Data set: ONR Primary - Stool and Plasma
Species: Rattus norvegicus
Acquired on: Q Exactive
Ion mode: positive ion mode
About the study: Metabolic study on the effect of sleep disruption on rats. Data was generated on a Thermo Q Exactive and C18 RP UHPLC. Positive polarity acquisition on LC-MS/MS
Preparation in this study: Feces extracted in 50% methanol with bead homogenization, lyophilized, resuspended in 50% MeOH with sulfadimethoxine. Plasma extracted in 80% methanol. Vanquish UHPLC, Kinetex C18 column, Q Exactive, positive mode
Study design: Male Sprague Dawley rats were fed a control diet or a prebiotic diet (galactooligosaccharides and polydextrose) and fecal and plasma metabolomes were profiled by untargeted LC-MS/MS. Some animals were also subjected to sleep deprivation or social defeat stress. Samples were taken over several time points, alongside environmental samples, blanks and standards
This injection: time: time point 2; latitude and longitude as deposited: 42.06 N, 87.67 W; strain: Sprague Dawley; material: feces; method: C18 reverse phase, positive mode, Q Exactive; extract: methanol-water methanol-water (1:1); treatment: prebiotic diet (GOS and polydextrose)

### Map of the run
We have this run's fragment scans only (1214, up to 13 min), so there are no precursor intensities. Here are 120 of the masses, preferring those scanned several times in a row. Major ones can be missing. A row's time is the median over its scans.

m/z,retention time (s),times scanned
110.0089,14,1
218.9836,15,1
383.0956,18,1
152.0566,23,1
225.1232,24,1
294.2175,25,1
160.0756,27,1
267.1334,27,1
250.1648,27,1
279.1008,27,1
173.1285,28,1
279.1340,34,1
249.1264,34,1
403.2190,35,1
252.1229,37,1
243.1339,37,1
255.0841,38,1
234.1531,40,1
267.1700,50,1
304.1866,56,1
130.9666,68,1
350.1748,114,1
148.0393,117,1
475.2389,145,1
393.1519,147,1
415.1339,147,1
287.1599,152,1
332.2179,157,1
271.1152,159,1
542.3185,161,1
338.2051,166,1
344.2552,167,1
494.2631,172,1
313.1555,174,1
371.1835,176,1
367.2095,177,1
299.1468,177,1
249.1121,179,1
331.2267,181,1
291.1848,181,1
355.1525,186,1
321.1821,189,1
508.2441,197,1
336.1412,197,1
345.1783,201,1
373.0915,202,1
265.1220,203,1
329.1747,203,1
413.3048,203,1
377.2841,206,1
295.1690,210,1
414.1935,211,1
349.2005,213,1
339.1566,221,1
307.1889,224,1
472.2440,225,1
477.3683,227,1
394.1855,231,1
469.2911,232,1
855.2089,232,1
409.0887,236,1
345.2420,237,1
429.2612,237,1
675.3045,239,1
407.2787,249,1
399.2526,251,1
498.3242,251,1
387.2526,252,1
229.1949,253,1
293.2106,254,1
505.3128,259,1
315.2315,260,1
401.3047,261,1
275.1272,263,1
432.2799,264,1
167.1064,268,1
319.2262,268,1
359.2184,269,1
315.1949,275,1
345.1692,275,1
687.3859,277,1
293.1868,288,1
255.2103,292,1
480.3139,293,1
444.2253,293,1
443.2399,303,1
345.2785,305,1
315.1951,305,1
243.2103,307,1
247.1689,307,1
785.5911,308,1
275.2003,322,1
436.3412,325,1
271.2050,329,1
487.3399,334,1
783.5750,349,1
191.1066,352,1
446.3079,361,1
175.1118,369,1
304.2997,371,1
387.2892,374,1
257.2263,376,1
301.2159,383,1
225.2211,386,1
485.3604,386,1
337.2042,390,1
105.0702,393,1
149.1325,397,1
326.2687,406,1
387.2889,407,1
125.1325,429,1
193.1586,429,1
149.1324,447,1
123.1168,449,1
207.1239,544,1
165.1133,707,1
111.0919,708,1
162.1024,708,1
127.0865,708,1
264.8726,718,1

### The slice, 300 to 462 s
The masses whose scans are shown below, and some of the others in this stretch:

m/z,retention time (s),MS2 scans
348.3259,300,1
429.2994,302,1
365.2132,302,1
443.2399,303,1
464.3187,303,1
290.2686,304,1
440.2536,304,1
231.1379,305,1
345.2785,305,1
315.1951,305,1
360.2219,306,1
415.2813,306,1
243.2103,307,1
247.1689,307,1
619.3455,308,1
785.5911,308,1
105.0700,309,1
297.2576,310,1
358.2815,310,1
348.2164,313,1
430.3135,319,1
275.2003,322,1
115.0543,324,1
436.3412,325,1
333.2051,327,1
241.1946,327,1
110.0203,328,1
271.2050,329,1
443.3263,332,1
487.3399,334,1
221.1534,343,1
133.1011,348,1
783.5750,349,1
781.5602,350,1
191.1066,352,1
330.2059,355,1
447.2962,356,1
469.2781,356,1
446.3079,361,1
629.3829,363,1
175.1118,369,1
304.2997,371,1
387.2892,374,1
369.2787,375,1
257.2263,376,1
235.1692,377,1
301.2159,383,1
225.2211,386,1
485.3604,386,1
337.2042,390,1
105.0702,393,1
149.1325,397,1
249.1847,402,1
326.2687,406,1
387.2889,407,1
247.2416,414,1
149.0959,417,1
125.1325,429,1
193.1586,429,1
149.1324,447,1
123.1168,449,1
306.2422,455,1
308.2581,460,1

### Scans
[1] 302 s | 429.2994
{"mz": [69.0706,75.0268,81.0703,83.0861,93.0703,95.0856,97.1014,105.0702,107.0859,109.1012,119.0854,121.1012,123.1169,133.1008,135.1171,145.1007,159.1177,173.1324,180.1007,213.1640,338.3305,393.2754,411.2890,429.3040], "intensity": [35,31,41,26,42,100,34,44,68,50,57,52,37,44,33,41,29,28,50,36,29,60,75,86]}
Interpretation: The ion is C27H41O4+. Likely class: Prenol lipids.
Peaks: 69.0706 C5H9+; 81.0703 C6H9+; 83.0861 C6H11+; 93.0703 C7H9+; 95.0856 C7H11+; 97.1014 C7H13+; 105.0702 C8H9+; 107.0859 C8H11+; 109.1012 C8H13+; 119.0854 C9H11+; 121.1012 C9H13+; 123.1169 C9H15+; 133.1008 C10H13+; 135.1171 C10H15+; 145.1007 C11H13+; 159.1177 C12H15+; 173.1324 C13H17+; 213.1640 C16H21+; 411.2890 C27H39O3+ loss of H2O; 429.3040 C27H41O4+ precursor

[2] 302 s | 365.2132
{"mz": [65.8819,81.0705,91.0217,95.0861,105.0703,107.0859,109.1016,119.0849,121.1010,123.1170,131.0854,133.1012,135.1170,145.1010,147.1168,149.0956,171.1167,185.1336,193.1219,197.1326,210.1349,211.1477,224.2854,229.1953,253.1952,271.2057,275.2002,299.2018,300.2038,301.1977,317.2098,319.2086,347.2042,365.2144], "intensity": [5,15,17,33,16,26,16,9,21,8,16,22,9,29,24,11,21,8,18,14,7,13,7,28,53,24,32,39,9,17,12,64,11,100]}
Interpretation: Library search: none. No formula scored well. Losses from the precursor: H2O to 347.2042, CH2O2 to 319.2086, CH4S to 317.2098, CH2O2 + H2O to 301.1977. Small ions: 171.1167 C13H15+, 147.1168 C11H15+, 145.1010 C11H13+, 135.1170 C10H15+, 133.1012 C10H13+, 131.0854 C10H11+, 123.1170 C9H15+, 121.1010 C9H13+, 109.1016 C8H13+, 107.0859 C8H11+, 105.0703 C8H9+, 95.0861 C7H11+, 81.0705 C6H9+.

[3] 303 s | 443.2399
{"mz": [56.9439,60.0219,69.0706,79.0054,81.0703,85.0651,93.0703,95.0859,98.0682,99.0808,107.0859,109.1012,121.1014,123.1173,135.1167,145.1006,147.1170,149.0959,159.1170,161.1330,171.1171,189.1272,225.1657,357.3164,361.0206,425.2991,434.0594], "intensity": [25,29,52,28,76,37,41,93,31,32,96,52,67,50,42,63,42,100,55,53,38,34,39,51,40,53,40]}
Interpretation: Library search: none. Formula candidates: C19H40O9P+, score 0.60. The first would be C19H39O9P as [M+H]+. If C19H40O9P+: fragment formulas: 189.1272 C13H17O+, 171.1171 C13H15+, 161.1330 C12H17+, 159.1170 C12H15+, 149.0959 C10H13O+, 147.1170 C11H15+, 145.1006 C11H13+, 135.1167 C10H15+, 123.1173 C9H15+, 121.1014 C9H13+, 109.1012 C8H13+, 107.0859 C8H11+, 99.0808 C6H11O+, 95.0859 C7H11+, 93.0703 C7H9+, 85.0651 C5H9O+, 81.0703 C6H9+, 69.0706 C5H9+.

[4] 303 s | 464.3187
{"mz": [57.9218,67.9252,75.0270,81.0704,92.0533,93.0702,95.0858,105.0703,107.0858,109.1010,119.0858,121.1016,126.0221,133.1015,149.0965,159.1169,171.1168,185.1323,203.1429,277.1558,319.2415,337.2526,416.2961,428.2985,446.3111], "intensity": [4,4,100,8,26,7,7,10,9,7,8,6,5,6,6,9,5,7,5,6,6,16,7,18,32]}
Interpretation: Tentatively CSCCNC(=O)CCC(C)C1CCC2C3C(O)CC4CC(O)CCC4(C)C3CC(O)C12C (C27H47NO4S, [M+H-H2O]+).
Peaks: 75.0270 C3H7S+; 81.0704 C6H9+; 92.0533 C3H10NS+; 93.0702 C7H9+; 95.0858 C7H11+; 105.0703 C8H9+; 107.0858 C8H11+; 109.1010 C8H13+; 119.0858 C9H11+; 121.1016 C9H13+; 126.0221 C2H8NO3S+; 133.1015 C10H13+; 149.0965 C10H13O+; 159.1169 C12H15+; 171.1168 C13H15+; 185.1323 C14H17+; 203.1429 C14H19O+; 319.2415 C24H31+; 337.2526 C24H33O+; 428.2985 C27H42NOS+ loss of 2 H2O
Candidates for C27H47NO4S [M+H-H2O]+, with the chance of each: CSCCNC(=O)CCC(C)C1CCC2C3C(O)CC4CC(O)CCC4(C)C3CC(O)C12C: 0.56; CSCCNC(=O)CCC(C)C1CCC2C3C(O)C(O)C4CC(O)CCC4(C)C3CCC12C: 0.09; something else: 0.35

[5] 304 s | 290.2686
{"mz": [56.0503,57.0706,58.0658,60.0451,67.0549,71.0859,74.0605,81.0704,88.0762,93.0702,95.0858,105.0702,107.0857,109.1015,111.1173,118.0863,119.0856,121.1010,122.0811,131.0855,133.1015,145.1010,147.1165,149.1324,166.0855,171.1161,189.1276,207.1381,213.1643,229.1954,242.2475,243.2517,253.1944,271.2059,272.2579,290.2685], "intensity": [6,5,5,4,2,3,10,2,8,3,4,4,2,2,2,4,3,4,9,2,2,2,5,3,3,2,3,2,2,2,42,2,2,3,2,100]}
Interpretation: The ion is C16H36NO3+.
Peaks: 56.0503 C3H6N+; 57.0706 C4H9+; 58.0658 C3H8N+; 60.0451 C2H6NO+; 67.0549 C5H7+; 71.0859 C5H11+; 74.0605 C3H8NO+; 81.0704 C6H9+; 88.0762 C4H10NO+; 93.0702 C7H9+; 95.0858 C7H11+; 105.0702 C8H9+; 107.0857 C8H11+; 109.1015 C8H13+; 111.1173 C8H15+; 118.0863 C5H12NO2+; 119.0856 C9H11+; 121.1010 C9H13+; 122.0811 C4H12NO3+; 133.1015 C10H13+; 147.1165 C11H15+; 149.1324 C11H17+; 242.2475 C15H32NO+ loss of CH4O2; 272.2579 C16H34NO2+ loss of H2O; 290.2685 C16H36NO3+ precursor

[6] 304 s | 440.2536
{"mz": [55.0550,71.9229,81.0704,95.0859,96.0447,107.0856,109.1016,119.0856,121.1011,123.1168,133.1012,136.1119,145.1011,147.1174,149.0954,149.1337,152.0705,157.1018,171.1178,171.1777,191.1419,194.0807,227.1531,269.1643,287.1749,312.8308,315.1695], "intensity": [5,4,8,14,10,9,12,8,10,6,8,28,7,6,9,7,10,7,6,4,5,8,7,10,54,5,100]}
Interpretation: Best ion formula, uncertain: C25H34N3O4+. This ion alone may not settle the call.
Peaks: 55.0550 C4H7+; 81.0704 C6H9+; 95.0859 C7H11+; 96.0447 C5H6NO+; 107.0856 C8H11+; 109.1016 C8H13+; 119.0856 C9H11+; 121.1011 C9H13+; 123.1168 C9H15+; 133.1012 C10H13+; 136.1119 C9H14N+; 145.1011 C11H13+; 147.1174 C11H15+; 149.0954 C10H13O+; 152.0705 C8H10NO2+; 157.1018 C12H13+; 171.1178 C13H15+; 194.0807 C10H12NO3+; 269.1643 C17H21N2O+; 287.1749 C17H23N2O2+; 315.1695 C18H23N2O3+

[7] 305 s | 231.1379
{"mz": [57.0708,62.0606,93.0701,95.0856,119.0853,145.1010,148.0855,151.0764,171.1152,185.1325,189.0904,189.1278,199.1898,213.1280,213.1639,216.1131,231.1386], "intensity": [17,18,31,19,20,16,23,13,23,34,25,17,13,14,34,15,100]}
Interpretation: The ion is C15H19O2+.
Peaks: 57.0708 C4H9+; 93.0701 C7H9+; 95.0856 C7H11+; 119.0853 C9H11+; 145.1010 C11H13+ loss of C4H6O2; 151.0764 C9H11O2+ loss of C6H8; 185.1325 C14H17+ loss of CH2O2; 189.0904 C12H13O2+ loss of C3H6; 189.1278 C13H17O+ loss of C2H2O; 213.1280 C15H17O+ loss of H2O; 231.1386 C15H19O2+ precursor
Candidates, with the chance of each: Atractylenolide III, C=C1CCCC2(C)CC3(O)OC(=O)C(C)=C3CC12 as [M+H-H2O]+: 0.09; Eremanthin, C=C1C(=O)OC2C1CC=C(C)C1CCC(=C)C12 as [M+H]+: 0.06; guaianolide ziniolide, C=C1C(=O)OC2CC(=C)C3CC=C(C)C3CC12 as [M+H]+: 0.03; something else: 0.82

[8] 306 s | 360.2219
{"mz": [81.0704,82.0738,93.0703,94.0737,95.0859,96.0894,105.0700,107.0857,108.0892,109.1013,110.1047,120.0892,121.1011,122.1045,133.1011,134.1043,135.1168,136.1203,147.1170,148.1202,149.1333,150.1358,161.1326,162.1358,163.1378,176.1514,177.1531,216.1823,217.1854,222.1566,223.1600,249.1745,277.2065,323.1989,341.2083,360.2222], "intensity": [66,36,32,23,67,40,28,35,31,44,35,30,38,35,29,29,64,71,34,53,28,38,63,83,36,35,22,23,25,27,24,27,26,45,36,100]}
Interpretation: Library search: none. No formula scored well. Small ions: 161.1326 C12H17+, 147.1170 C11H15+, 135.1168 C10H15+, 133.1011 C10H13+, 121.1011 C9H13+, 109.1013 C8H13+, 107.0857 C8H11+, 105.0700 C8H9+, 95.0859 C7H11+, 93.0703 C7H9+, 81.0704 C6H9+.

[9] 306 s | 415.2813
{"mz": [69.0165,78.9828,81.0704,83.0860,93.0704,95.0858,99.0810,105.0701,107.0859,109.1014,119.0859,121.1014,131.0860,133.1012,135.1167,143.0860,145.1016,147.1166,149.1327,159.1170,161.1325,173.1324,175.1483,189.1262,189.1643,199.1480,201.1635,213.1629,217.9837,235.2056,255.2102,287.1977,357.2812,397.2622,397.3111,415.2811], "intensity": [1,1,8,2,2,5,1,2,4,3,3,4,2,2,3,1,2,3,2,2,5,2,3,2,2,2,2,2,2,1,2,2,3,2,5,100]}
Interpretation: Likely Deoxycholic acid, CC(CCC(=O)O)C1CCC2C3CCC4CC(O)CCC4(C)C3CC(O)C12C or a close isomer (C24H40O4, [M+Na]+).
Peaks: 81.0704 C6H9+; 83.0860 C6H11+; 93.0704 C7H9+; 95.0858 C7H11+; 99.0810 C6H11O+; 105.0701 C8H9+; 107.0859 C8H11+; 109.1014 C8H13+; 119.0859 C9H11+; 121.1014 C9H13+; 131.0860 C10H11+; 133.1012 C10H13+; 135.1167 C10H15+; 143.0860 C11H11+; 145.1016 C11H13+; 147.1166 C11H15+; 149.1327 C11H17+; 159.1170 C12H15+; 161.1325 C12H17+; 173.1324 C13H17+; 175.1483 C13H19+; 189.1643 C14H21+; 199.1480 C15H19+; 201.1635 C15H21+; 235.2056 C16H27O+; 255.2102 C19H27+; 287.1977 C17H28NaO2+; 415.2811 C24H40NaO4+ precursor
Candidates for C24H40O4 [M+Na]+, with the chance of each: Deoxycholic acid, CC(CCC(=O)O)C1CCC2C3CCC4CC(O)CCC4(C)C3CC(O)C12C: 0.11; 1beta,3alpha-Dihydroxy-5beta-cholan-24-oic Acid, CC(CCC(=O)O)C1CCC2C3CCC4CC(O)CC(O)C4(C)C3CCC12C: 0.10; CC(CCC(=O)O)C1CCC2C3CCC4CC(O)CCC4(C)C3C(O)CC12C: 0.09; COC(=O)CC(C)C1CCC2C3C(O)CC4CC(O)CCC4(C)C3CCC12C: 0.06; CC(CCC(=O)O)C1CCC2C3C(CCC12C)C1(C)CCCCC1CC3(O)O: 0.06; something else: 0.58

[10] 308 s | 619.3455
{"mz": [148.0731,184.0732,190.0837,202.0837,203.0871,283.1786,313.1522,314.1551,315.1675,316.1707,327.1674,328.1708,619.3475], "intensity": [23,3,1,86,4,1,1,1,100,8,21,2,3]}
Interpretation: Likely Stercobilinogen, CCC1C(=O)NC(Cc2[nH]c(Cc3[nH]c(CC4NC(=O)C(C)C4CC)c(C)c3CCC(=O)O)c(CCC(=O)O)c2C)C1C (C33H48N4O6, [M+Na]+).
Peaks: 148.0731 C7H11NNaO+; 202.0837 C10H13NNaO2+; 619.3475 C33H48N4NaO6+ precursor
Candidates for C33H48N4O6 [M+Na]+, with the chance of each: Stercobilinogen, CCC1C(=O)NC(Cc2[nH]c(Cc3[nH]c(CC4NC(=O)C(C)C4CC)c(C)c3CCC(=O)O)c(CCC(=O)O)c2C)C1C: 0.77; something else: 0.23

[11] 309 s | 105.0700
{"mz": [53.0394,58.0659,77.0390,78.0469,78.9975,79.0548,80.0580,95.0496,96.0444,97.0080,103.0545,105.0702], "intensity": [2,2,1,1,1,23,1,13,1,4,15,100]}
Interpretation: The ion is C8H9+.

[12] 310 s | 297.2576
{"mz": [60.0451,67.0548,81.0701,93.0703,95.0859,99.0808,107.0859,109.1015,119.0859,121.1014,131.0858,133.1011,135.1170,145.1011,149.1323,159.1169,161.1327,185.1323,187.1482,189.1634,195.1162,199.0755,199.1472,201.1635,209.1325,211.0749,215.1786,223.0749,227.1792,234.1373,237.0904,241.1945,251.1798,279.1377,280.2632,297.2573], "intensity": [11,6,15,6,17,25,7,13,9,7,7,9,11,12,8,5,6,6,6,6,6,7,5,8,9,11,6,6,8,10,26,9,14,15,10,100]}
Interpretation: Best ion formula, uncertain: C22H33+. A better scan would help confirm this.
Peaks: 67.0548 C5H7+; 81.0701 C6H9+; 93.0703 C7H9+; 95.0859 C7H11+; 107.0859 C8H11+; 109.1015 C8H13+; 119.0859 C9H11+; 121.1014 C9H13+; 131.0858 C10H11+; 133.1011 C10H13+; 135.1170 C10H15+; 145.1011 C11H13+; 149.1323 C11H17+; 159.1169 C12H15+; 161.1327 C12H17+; 185.1323 C14H17+; 187.1482 C14H19+; 189.1634 C14H21+; 201.1635 C15H21+ loss of C7H12; 215.1786 C16H23+ loss of C6H10; 227.1792 C17H23+ loss of C5H10; 241.1945 C18H25+ loss of C4H8; 297.2573 C22H33+ precursor
Candidates for C22H36O2 [M+H-2H2O]+, with the chance of each: Ganaxolone, CC(=O)C1CCC2C3CCC4CC(C)(O)CCC4(C)C3CCC12C: 0.14; something else: 0.86

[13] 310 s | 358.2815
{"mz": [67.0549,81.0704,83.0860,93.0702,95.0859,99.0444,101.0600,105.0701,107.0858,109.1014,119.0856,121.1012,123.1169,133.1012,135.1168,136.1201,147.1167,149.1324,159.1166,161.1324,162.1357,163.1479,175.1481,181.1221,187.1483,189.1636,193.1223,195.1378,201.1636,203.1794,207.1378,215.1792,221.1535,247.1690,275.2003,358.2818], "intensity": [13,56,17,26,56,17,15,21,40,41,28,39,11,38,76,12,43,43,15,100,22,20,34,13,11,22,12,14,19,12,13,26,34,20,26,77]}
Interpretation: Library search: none. No formula scored well. Small ions: 163.1479 C12H19+, 161.1324 C12H17+, 149.1324 C11H17+, 147.1167 C11H15+, 135.1168 C10H15+, 133.1012 C10H13+, 123.1169 C9H15+, 121.1012 C9H13+, 119.0856 C9H11+, 109.1014 C8H13+, 107.0858 C8H11+, 105.0701 C8H9+, 101.0600 C5H9O2+, 99.0444 C5H7O2+, 95.0859 C7H11+, 93.0702 C7H9+, 83.0860 C6H11+, 81.0704 C6H9+.

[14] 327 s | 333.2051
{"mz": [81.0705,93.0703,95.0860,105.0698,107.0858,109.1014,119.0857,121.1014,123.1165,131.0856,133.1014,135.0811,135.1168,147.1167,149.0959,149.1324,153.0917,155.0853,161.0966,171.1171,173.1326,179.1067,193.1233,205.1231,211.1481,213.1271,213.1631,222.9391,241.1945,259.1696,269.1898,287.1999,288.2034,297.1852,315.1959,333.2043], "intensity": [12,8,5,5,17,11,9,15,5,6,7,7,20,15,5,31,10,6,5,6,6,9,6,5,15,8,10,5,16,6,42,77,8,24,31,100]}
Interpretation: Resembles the [M+H]+ spectrum of Steviol (C=C1CC23CCC4C(C)(C(=O)O)CCCC4(C)C2CCC1(O)C3, m/z 319.2268); the precursor differs by +O -H2. Likely C20H28O4, observed as [M+H]+. The formula is firmer than the structure.
Peaks: 81.0705 C6H9+; 95.0860 C7H11+; 107.0858 C8H11+; 109.1014 C8H13+; 119.0857 C9H11+; 121.1014 C9H13+; 123.1165 C9H15+; 131.0856 C10H11+; 133.1014 C10H13+; 135.0811 C9H11O+; 135.1168 C10H15+; 147.1167 C11H15+; 149.0959 C10H13O+; 149.1324 C11H17+; 153.0917 C9H13O2+; 161.0966 C11H13O+; 173.1326 C13H17+; 179.1067 C11H15O2+; 193.1233 C12H17O2+; 205.1231 C13H17O2+; 213.1271 C15H17O+; 213.1631 C16H21+; 241.1945 C18H25+ loss of C2H4O4; 269.1898 C19H25O+ loss of CH2O2 + H2O; 287.1999 C19H27O2+ loss of CH2O2; 297.1852 C20H25O2+ loss of 2 H2O; 315.1959 C20H27O3+ loss of H2O; 333.2043 C20H29O4+ precursor

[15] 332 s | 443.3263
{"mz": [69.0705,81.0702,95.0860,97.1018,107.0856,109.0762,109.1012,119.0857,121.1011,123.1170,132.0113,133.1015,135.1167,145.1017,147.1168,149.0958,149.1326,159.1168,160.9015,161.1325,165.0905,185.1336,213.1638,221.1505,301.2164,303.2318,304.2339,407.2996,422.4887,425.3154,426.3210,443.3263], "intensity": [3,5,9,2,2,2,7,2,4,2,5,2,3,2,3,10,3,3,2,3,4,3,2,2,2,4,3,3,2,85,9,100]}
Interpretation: Best formula C27H42N2O3 as [M+H]+; not identified further.
Peaks: 81.0702 C6H9+; 95.0860 C7H11+; 109.1012 C8H13+; 121.1011 C9H13+; 147.1168 C11H15+; 149.0958 C10H13O+; 165.0905 C10H13O2+; 303.2318 C20H31O2+; 425.3154 C27H41N2O2+ loss of H2O; 443.3263 C27H43N2O3+ precursor

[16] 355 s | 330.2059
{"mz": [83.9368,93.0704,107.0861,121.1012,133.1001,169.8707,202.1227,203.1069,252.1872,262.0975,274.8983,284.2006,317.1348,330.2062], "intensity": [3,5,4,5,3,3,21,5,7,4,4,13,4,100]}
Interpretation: The ion is C20H28NO3+.
Peaks: 93.0704 C7H9+; 107.0861 C8H11+; 121.1012 C9H13+; 202.1227 C13H16NO+; 203.1069 C13H15O2+; 252.1872 C19H24+•; 284.2006 C19H26NO+ loss of CH2O2; 330.2062 C20H28NO3+ precursor
Candidates for C20H27NO3 [M+H]+, with the chance of each: CC12CCC(=O)C=C1CCC1C3CCC(O)(C#N)C3(C)CCC12O: 0.30; CC1(C2CCC3(C)C(C(=O)O)CCC3C2CC#N)CCC=CC1=O: 0.07; something else: 0.63

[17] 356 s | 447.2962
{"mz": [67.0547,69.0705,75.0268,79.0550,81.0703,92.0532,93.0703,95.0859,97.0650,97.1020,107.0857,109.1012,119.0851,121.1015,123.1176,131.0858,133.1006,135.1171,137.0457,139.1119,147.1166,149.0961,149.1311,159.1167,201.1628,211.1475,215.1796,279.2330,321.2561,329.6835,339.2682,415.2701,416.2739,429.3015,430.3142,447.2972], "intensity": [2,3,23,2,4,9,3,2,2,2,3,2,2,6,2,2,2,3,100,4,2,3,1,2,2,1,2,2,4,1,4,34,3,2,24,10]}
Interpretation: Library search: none. Formula candidates: C24H39N4O4+, score 0.20. Losses from the precursor: CH4O to 415.2701. Small ions: 137.0457 C5H5N4O+, 121.1015 C9H13+.

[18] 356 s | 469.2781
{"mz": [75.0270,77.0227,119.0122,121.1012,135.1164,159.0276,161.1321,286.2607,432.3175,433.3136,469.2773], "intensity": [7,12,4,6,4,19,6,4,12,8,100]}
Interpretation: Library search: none. No formula scored well. Small ions: 161.1321 C12H17+, 135.1164 C10H15+, 121.1012 C9H13+.

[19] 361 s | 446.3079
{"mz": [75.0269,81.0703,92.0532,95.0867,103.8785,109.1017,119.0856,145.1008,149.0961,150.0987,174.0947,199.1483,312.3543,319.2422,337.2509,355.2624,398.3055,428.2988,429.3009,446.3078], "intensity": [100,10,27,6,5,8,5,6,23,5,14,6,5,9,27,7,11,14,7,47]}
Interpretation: Best ion formula, uncertain: C27H44NO2S+.
Peaks: 75.0269 C3H7S+; 81.0703 C6H9+; 92.0532 C3H10NS+; 109.1017 C8H13+; 119.0856 C9H11+; 145.1008 C11H13+; 149.0961 C10H13O+; 174.0947 C8H16NOS+; 199.1483 C15H19+; 319.2422 C24H31+; 355.2624 C24H35O2+ loss of C3H9NS; 398.3055 C26H40NO2+ loss of CH4S; 428.2988 C27H42NOS+ loss of H2O; 446.3078 C27H44NO2S+ precursor
Candidates for C27H45NO3S [M+H-H2O]+, with the chance of each: CSCCNC(=O)CCC(C)C1CCC2C3C(O)CC4CC(=O)CCC4(C)C3CCC12C (in silico): 0.13; something else: 0.87

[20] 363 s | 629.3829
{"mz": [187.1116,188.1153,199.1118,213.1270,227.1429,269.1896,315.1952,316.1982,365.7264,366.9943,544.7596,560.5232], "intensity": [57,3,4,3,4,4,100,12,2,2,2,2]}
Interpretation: The ion is C40H53O6+. Likely class: Prenol lipids.
Peaks: 187.1116 C13H15O+; 199.1118 C14H15O+; 227.1429 C16H19O+; 315.1952 C20H27O3+

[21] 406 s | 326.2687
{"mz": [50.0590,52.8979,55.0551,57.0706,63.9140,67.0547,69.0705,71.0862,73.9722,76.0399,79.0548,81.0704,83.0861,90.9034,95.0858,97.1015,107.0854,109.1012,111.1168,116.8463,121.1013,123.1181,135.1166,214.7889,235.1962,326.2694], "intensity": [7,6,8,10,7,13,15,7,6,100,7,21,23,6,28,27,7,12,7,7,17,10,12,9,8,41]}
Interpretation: The ion is C19H36NO3+.
Peaks: 55.0551 C4H7+; 57.0706 C4H9+; 67.0547 C5H7+; 69.0705 C5H9+; 71.0862 C5H11+; 76.0399 C2H6NO2+; 79.0548 C6H7+; 81.0704 C6H9+; 83.0861 C6H11+; 95.0858 C7H11+; 97.1015 C7H13+; 107.0854 C8H11+; 109.1012 C8H13+; 111.1168 C8H15+; 121.1013 C9H13+; 135.1166 C10H15+; 326.2694 C19H36NO3+ precursor

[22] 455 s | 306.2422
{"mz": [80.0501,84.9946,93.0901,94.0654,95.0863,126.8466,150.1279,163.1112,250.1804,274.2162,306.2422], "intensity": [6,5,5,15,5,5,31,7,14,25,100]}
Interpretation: The ion is C19H32NO2+.
Peaks: 80.0501 C5H6N+; 94.0654 C6H8N+; 95.0863 C7H11+; 150.1279 C10H16N+; 163.1112 C11H15O+; 250.1804 C15H24NO2+ loss of C4H8; 274.2162 C18H28NO+ loss of CH4O; 306.2422 C19H32NO2+ precursor

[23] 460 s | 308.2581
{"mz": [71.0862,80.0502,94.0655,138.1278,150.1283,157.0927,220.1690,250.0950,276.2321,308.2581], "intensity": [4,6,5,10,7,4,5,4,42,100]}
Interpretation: Likely formula C19H33NO2 ([M+H]+, ion C19H34NO2+).
Peaks: 71.0862 C5H11+; 80.0502 C5H6N+; 94.0655 C6H8N+; 138.1278 C9H16N+; 150.1283 C10H16N+; 220.1690 C14H22NO+ loss of C5H12O; 276.2321 C18H30NO+ loss of CH4O; 308.2581 C19H34NO2+ precursor
Candidates for C19H33NO2 [M+H]+, with the chance of each: methyl 9-(5-pentyl-1H-pyrrol-2-yl)nonanoate, CCCCCc1ccc(CCCCCCCCC(=O)OC)[nH]1: 0.35; CCCCCc1cc(CCCCCCCCC(=O)OC)c[nH]1 (in silico): 0.03; something else: 0.62

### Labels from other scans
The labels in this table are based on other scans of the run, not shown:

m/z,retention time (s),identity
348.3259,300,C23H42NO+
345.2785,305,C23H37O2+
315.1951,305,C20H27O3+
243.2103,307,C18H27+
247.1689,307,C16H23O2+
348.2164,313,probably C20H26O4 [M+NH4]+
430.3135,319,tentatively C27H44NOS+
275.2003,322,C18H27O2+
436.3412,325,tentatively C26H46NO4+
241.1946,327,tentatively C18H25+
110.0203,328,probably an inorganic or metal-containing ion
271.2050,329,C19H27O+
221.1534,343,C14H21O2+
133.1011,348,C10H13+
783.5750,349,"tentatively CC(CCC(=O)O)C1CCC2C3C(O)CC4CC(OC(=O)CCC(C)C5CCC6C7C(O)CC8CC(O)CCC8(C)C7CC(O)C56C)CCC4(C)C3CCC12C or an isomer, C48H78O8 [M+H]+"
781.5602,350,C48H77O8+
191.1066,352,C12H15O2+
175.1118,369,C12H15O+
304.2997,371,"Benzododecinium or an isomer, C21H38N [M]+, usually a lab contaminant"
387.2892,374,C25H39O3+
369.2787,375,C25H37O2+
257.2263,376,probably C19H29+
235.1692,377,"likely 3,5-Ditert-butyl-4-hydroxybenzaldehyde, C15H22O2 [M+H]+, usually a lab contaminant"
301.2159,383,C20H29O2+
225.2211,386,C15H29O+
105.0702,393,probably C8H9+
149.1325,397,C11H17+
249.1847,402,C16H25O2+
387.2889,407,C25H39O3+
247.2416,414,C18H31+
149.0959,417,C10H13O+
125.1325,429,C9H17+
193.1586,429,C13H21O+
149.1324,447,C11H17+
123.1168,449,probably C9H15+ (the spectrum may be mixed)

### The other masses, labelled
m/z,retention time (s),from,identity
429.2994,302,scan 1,C27H41O4+
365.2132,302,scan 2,not assigned
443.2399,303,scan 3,not assigned
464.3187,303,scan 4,"tentatively CSCCNC(=O)CCC(C)C1CCC2C3C(O)CC4CC(O)CCC4(C)C3CC(O)C12C, C27H47NO4S [M+H-H2O]+"
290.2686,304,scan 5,C16H36NO3+
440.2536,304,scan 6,tentatively C25H34N3O4+
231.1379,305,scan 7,C15H19O2+
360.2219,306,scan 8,not assigned
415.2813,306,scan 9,"likely Deoxycholic acid or an isomer, C24H40O4 [M+Na]+"
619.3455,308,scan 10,"likely Stercobilinogen, C33H48N4O6 [M+Na]+"
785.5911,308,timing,probably [2M+H]+ of the molecule that gives 415.2813 (likely Deoxycholic acid or an isomer)
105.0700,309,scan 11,probably C8H9+
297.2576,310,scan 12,tentatively C22H33+
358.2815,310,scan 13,not assigned
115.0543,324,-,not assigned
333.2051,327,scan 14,probably C20H28O4 [M+H]+
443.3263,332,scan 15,probably C27H42N2O3 [M+H]+
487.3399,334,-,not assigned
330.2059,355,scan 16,C20H28NO3+
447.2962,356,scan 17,not assigned
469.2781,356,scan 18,not assigned
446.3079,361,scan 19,tentatively C27H44NO2S+
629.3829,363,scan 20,C40H53O6+
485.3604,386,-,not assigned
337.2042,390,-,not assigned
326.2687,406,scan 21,C19H36NO3+
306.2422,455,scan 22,C19H32NO2+
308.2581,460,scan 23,probably C19H33NO2 [M+H]+

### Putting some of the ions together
- At 306 s, 2 masses probably come from one molecule, likely Deoxycholic acid or an isomer (C24H40O4): 415.2813 [M+Na]+ and 785.5911 [2M+H]+.